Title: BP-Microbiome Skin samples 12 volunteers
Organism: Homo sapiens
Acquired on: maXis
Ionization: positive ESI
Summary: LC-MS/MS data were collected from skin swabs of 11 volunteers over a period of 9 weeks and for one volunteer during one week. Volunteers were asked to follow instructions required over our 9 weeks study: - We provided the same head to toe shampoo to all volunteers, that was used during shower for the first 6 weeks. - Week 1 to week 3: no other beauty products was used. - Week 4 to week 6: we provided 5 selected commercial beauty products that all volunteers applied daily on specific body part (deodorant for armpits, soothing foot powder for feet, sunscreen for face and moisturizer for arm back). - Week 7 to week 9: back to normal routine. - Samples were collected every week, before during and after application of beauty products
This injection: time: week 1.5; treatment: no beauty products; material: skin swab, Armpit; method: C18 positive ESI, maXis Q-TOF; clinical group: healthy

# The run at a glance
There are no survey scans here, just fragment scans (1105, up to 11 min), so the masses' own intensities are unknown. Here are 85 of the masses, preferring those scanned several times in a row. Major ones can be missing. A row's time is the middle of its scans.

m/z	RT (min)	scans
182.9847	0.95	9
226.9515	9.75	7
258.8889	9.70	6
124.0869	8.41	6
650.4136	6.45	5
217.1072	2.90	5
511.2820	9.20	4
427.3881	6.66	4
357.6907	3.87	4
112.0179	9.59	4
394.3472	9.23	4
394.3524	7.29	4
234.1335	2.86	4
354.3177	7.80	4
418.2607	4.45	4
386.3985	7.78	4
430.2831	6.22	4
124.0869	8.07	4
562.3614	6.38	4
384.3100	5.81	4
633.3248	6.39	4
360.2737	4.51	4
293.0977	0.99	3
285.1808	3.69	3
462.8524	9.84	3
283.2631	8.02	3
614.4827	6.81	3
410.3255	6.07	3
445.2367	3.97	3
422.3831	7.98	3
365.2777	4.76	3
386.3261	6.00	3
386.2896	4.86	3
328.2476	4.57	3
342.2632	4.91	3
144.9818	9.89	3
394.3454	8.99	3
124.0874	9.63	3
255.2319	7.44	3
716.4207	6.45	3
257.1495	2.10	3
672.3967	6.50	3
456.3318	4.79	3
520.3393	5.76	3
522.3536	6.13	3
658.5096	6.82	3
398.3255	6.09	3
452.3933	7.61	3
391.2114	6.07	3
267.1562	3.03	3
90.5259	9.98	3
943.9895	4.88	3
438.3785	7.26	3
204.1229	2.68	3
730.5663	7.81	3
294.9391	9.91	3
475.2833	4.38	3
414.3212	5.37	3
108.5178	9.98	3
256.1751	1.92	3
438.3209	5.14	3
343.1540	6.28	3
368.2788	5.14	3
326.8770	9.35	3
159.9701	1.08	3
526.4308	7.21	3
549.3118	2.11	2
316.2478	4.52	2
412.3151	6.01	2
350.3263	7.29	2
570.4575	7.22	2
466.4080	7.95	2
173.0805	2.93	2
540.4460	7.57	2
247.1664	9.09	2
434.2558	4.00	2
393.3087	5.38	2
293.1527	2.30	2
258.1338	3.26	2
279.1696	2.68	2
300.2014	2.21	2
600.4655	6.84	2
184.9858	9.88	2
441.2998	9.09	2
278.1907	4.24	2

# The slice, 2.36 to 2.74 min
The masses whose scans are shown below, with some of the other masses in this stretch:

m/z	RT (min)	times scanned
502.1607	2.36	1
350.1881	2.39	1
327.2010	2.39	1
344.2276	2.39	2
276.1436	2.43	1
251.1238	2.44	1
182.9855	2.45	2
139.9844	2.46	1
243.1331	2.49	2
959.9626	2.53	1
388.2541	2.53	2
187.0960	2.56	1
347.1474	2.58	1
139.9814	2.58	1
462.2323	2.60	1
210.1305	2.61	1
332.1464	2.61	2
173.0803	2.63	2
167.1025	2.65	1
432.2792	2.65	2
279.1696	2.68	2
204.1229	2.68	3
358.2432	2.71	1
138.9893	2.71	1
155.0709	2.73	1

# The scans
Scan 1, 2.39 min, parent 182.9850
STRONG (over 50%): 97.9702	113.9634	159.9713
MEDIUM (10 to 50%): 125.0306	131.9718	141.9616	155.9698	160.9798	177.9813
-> Reads as inorganic or metal-containing ion. Confidence 0.80.

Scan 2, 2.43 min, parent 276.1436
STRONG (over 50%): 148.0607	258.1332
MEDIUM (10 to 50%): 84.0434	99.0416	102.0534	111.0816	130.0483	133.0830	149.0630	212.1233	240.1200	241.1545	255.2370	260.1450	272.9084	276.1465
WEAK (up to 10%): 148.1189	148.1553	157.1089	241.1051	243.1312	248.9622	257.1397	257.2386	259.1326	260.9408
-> Ion C12H22NO6+, likely [M+H]+ of C12H21NO6; structure open. Confidence 0.93. Class: Carboxylic acids and derivatives. This scan alone may not settle the call.
Structure candidates for C12H21NO6 [M+H]+, most likely first:
- CCCC(O)CCC(=O)NC(CCC(=O)O)C(=O)O (in silico), p=7%
- 2-(3-hydroxyheptanoylamino)pentanedioic acid, CCCCC(O)CC(=O)NC(CCC(=O)O)C(=O)O (in silico), p=7%
- none of these, p=86%
Peak formulas, by exact mass:
- 84.0434 C4H6NO+ (loss of C8H16O5)
- 102.0534 C4H8NO2+ (loss of C8H14O4)
- 111.0816 C7H11O+ (loss of C5H11NO5)
- 130.0483 C5H8NO3+ (loss of C7H14O3)
- 148.0607 C5H10NO4+ (loss of C7H12O2)
- 241.1051 C12H17O5+ (loss of H2O + NH3)
- 258.1332 C12H20NO5+ (loss of H2O)
- 276.1465 C12H22NO6+ precursor

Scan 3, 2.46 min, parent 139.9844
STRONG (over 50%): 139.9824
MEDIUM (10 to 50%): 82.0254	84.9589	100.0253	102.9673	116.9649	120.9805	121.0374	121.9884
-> Reads as inorganic or metal-containing ion. This scan alone may not settle the call. Confidence 0.58.

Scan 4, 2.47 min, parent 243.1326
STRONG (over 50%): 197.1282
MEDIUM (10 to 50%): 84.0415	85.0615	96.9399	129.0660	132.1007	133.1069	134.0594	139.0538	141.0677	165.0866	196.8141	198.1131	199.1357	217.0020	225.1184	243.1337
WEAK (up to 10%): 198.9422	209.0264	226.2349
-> Ion C11H19N2O4+, likely [M+H]+ of C11H18N2O4; structure open. Confidence 0.87.
Structure candidates for C11H18N2O4 [M+H]+, most likely first:
- Pyroglutamylleucine, CC(C)CC(NC(=O)C1CCC(=O)N1)C(=O)O, p=35%
- PyroglutamylIsoleucine, CCC(C)C(NC(=O)C1CCC(=O)N1)C(=O)O, p=8%
- none of these, p=57%
Peak formulas, by exact mass:
- 129.0660 C5H9N2O2+ (loss of C6H10O2)
- 132.1007 C6H14NO2+ (loss of C5H5NO2)
- 134.0594 C8H8NO+
- 165.0866 C5H13N2O4+ (loss of C6H6)
- 197.1282 C10H17N2O2+ (loss of CH2O2)
- 198.1131 C10H16NO3+ (loss of CH3NO)
- 243.1337 C11H19N2O4+ precursor

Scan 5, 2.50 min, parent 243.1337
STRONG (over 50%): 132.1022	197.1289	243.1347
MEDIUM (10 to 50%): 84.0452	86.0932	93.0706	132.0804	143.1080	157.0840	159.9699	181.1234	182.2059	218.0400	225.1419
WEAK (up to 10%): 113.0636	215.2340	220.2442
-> Ion C11H19N2O4+, likely [M+H]+ of C11H18N2O4; structure open. Confidence 0.81. Class: Carboxylic acids and derivatives.
Structure candidates for C11H18N2O4 [M+H]+, most likely first:
- Pyroglutamylleucine, CC(C)CC(NC(=O)C1CCC(=O)N1)C(=O)O, p=45%
- PyroglutamylIsoleucine, CCC(C)C(NC(=O)C1CCC(=O)N1)C(=O)O, p=7%
- none of these, p=48%
Peak formulas, by exact mass:
- 84.0452 C4H6NO+ (loss of C7H13NO3)
- 93.0706 C7H9+ (loss of C4H10N2O4)
- 132.0804 C9H10N+
- 132.1022 C6H14NO2+ (loss of C5H5NO2)
- 197.1289 C10H17N2O2+ (loss of CH2O2)
- 243.1347 C11H19N2O4+ precursor

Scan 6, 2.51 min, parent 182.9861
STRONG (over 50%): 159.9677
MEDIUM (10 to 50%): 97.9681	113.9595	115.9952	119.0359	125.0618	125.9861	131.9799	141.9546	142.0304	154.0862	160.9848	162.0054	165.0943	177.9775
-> Reads as inorganic or metal-containing ion. This scan alone may not settle the call. Confidence 0.77.

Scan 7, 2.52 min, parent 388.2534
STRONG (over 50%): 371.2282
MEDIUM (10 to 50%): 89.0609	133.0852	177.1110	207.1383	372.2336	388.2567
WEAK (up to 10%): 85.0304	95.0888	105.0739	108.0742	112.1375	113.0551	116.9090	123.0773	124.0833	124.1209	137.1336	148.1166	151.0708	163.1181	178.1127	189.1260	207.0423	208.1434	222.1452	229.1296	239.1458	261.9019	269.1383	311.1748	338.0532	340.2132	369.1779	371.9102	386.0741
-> Likely Octaethylene glycol, OCCOCCOCCOCCOCCOCCOCCOCCO (C16H34O9, [M+NH4]+). This scan alone may not settle the call. Confidence 0.78.
Structure candidates for C16H34O9 [M+NH4]+, most likely first:
- Octaethylene glycol, OCCOCCOCCOCCOCCOCCOCCOCCO, p=78%
- none of these, p=22%
Peak formulas, by exact mass:
- 89.0609 C4H9O2+ (piece *CCOCCO)
- 133.0852 C6H13O3+ (piece *CCOCCOCCO)
- 177.1110 C8H17O4+ (piece *CCOCCOCCOCCO)
- 207.1383 C13H19O2+
- 371.2282 C16H35O9+ (loss of NH3)
- 388.2567 C16H38NO9+ precursor

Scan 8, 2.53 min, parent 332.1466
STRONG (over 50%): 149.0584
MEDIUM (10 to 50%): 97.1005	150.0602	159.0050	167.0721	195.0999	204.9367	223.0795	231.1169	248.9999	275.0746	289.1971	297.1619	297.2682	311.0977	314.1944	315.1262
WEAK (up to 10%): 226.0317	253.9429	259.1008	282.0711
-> Best ion formula, uncertain: C18H22NO5+. This scan alone may not settle the call. Some main peaks are unassigned, so the spectrum may be mixed.

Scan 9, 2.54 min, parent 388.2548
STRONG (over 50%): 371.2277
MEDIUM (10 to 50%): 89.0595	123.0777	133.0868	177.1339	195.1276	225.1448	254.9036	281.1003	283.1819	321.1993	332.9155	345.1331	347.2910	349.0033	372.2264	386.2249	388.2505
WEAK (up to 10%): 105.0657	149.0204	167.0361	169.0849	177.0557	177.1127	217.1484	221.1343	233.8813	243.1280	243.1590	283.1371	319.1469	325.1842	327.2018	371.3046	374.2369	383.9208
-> Best ion formula, uncertain: C16H38NO9+. This scan alone may not settle the call.

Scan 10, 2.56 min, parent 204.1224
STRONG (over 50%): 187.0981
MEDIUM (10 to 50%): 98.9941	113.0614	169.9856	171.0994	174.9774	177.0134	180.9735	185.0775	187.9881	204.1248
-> The ion is C9H18NO4+. This scan alone may not settle the call. Some main peaks are unassigned, so the spectrum may be mixed.

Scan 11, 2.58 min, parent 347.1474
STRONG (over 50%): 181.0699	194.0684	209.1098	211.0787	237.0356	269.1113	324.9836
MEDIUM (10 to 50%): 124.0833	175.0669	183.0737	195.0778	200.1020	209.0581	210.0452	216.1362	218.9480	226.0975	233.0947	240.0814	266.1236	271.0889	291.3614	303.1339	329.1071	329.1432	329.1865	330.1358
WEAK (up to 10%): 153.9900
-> Best ion formula, uncertain: C19H23O6+. This scan alone may not settle the call. Some main peaks are unassigned, so the spectrum may be mixed.

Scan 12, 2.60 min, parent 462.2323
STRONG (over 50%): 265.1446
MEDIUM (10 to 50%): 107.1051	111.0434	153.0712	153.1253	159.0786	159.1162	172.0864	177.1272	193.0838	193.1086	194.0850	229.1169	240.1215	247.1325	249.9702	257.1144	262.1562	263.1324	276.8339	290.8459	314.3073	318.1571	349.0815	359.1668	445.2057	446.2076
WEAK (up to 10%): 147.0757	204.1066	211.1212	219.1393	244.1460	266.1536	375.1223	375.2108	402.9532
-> Ion C21H36NO10+, likely [M+NH4]+ of C21H32O10; structure open. This scan alone may not settle the call. Confidence 0.84.
Structure candidates for C21H32O10 [M+NH4]+, most likely first:
- dihydrophaseic acid 4-O-glucoside, CC(C=CC1(O)C2(C)COC1(C)CC(OC1OC(CO)C(O)C(O)C1O)C2)=CC(=O)O, p=42%
- none of these, p=58%
Peak formulas, by exact mass:
- 111.0434 C6H7O2+
- 153.0712 C12H9+
- 159.1162 C12H15+
- 177.1272 C12H17O+
- 219.1393 C14H19O2+
- 240.1215 C12H18NO4+
- 247.1325 C15H19O3+
- 265.1446 C15H21O4+ (loss of C6H15NO6)
- 266.1536 C18H20NO+
- 318.1571 C14H24NO7+ (loss of C7H12O3)
- 359.1668 C17H27O8+ (loss of C4H9NO2)
- 445.2057 C21H33O10+ (loss of NH3)

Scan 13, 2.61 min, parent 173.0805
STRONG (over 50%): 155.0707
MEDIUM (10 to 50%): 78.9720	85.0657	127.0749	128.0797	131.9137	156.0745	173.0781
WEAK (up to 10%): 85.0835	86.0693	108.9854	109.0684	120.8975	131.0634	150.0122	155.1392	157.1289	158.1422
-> Ion C8H13O4+, likely [M+H]+ of C8H12O4; structure open. This scan alone may not settle the call. Confidence 0.87.
Structure candidates for C8H12O4 [M+H]+, most likely first:
- 2,3,3-trimethyl-5-oxooxolane-2-carboxylic acid, CC1(C)CC(=O)OC1(C)C(=O)O, p=5%
- none of these, p=95%
Peak formulas, by exact mass:
- 85.0657 C5H9O+ (loss of C3H4O3)
- 127.0749 C7H11O2+ (loss of CH2O2)
- 155.0707 C8H11O3+ (loss of H2O)

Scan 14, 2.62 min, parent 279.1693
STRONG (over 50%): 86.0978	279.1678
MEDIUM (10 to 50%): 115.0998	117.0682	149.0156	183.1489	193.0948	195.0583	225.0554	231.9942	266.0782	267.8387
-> Tentatively tolycaine, CCN(CC)CC(=O)Nc1c(C)cccc1C(=O)OC (C15H22N2O3, [M+H]+).

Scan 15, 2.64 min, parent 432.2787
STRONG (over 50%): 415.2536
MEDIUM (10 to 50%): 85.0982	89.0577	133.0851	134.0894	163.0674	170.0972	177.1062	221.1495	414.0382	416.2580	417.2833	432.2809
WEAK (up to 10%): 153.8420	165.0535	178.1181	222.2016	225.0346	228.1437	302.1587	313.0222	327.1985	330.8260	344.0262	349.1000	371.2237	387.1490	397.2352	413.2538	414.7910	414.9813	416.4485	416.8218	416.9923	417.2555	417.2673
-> Best ion formula, uncertain: C18H42NO10+. This ion alone may not settle the call. Confidence 0.63.
Peak formulas, by exact mass:
- 133.0851 C6H13O3+
- 165.0535 C9H9O3+
- 170.0972 C12H12N+
- 327.1985 C14H31O8+ (loss of C4H11NO2)
- 371.2237 C16H35O9+ (loss of C2H7NO)
- 415.2536 C18H39O10+ (loss of NH3)
- 432.2809 C18H42NO10+ precursor

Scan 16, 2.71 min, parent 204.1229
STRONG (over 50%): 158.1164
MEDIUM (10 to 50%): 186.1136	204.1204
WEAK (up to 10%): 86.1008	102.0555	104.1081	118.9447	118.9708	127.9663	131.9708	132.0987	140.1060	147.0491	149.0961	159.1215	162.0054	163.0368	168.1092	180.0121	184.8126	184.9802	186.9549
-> The ion is C9H18NO4+. This scan alone may not settle the call. Confidence 0.98.
Peak formulas, by exact mass:
- 102.0555 C4H8NO2+ (loss of C5H10O2)
- 104.1081 C5H14NO+ (loss of C4H4O3)
- 140.1060 C8H14NO+ (loss of CH2O2 + H2O)
- 158.1164 C8H16NO2+ (loss of CH2O2)
- 186.1136 C9H16NO3+ (loss of H2O)
- 204.1204 C9H18NO4+ precursor

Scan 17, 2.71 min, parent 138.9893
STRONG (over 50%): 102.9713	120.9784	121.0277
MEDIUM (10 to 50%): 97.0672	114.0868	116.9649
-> Reads as inorganic or metal-containing ion. This scan alone may not settle the call. Confidence 0.77.

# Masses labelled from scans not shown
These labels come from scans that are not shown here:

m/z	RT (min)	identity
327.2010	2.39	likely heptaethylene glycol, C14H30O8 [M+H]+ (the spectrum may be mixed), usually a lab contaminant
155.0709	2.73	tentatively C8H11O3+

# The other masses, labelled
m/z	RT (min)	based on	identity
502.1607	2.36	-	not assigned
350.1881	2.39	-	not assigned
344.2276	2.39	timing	probably [M+NH4]+ of the molecule that gives 327.2010 (likely heptaethylene glycol), usually a lab contaminant
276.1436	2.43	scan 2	probably C12H21NO6 [M+H]+
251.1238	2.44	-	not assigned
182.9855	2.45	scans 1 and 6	probably an inorganic or metal-containing ion
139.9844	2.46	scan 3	probably an inorganic or metal-containing ion
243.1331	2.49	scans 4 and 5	probably C11H18N2O4 [M+H]+
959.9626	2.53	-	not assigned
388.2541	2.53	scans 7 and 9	likely Octaethylene glycol, C16H34O9 [M+NH4]+, usually a lab contaminant
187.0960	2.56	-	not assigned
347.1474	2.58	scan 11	tentatively C19H23O6+ (the spectrum may be mixed)
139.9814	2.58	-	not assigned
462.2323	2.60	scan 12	probably C21H32O10 [M+NH4]+
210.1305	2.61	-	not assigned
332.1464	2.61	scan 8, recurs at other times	tentatively C18H22NO5+ (the spectrum may be mixed) (perhaps background, or a peak's tail)
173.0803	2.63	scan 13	probably C8H12O4 [M+H]+
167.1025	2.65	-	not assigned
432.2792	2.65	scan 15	tentatively C18H42NO10+, in a PEG-type series, so probably a contaminant
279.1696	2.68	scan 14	tentatively tolycaine, C15H22N2O3 [M+H]+
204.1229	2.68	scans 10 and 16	probably C9H18NO4+ (the spectrum may be mixed)
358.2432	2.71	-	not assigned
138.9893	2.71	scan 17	probably an inorganic or metal-containing ion

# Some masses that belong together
- At 2.39 min, 2 masses probably come from one molecule, likely heptaethylene glycol (C14H30O8), usually a lab contaminant: 327.2010 [M+H]+ and 344.2276 [M+NH4]+.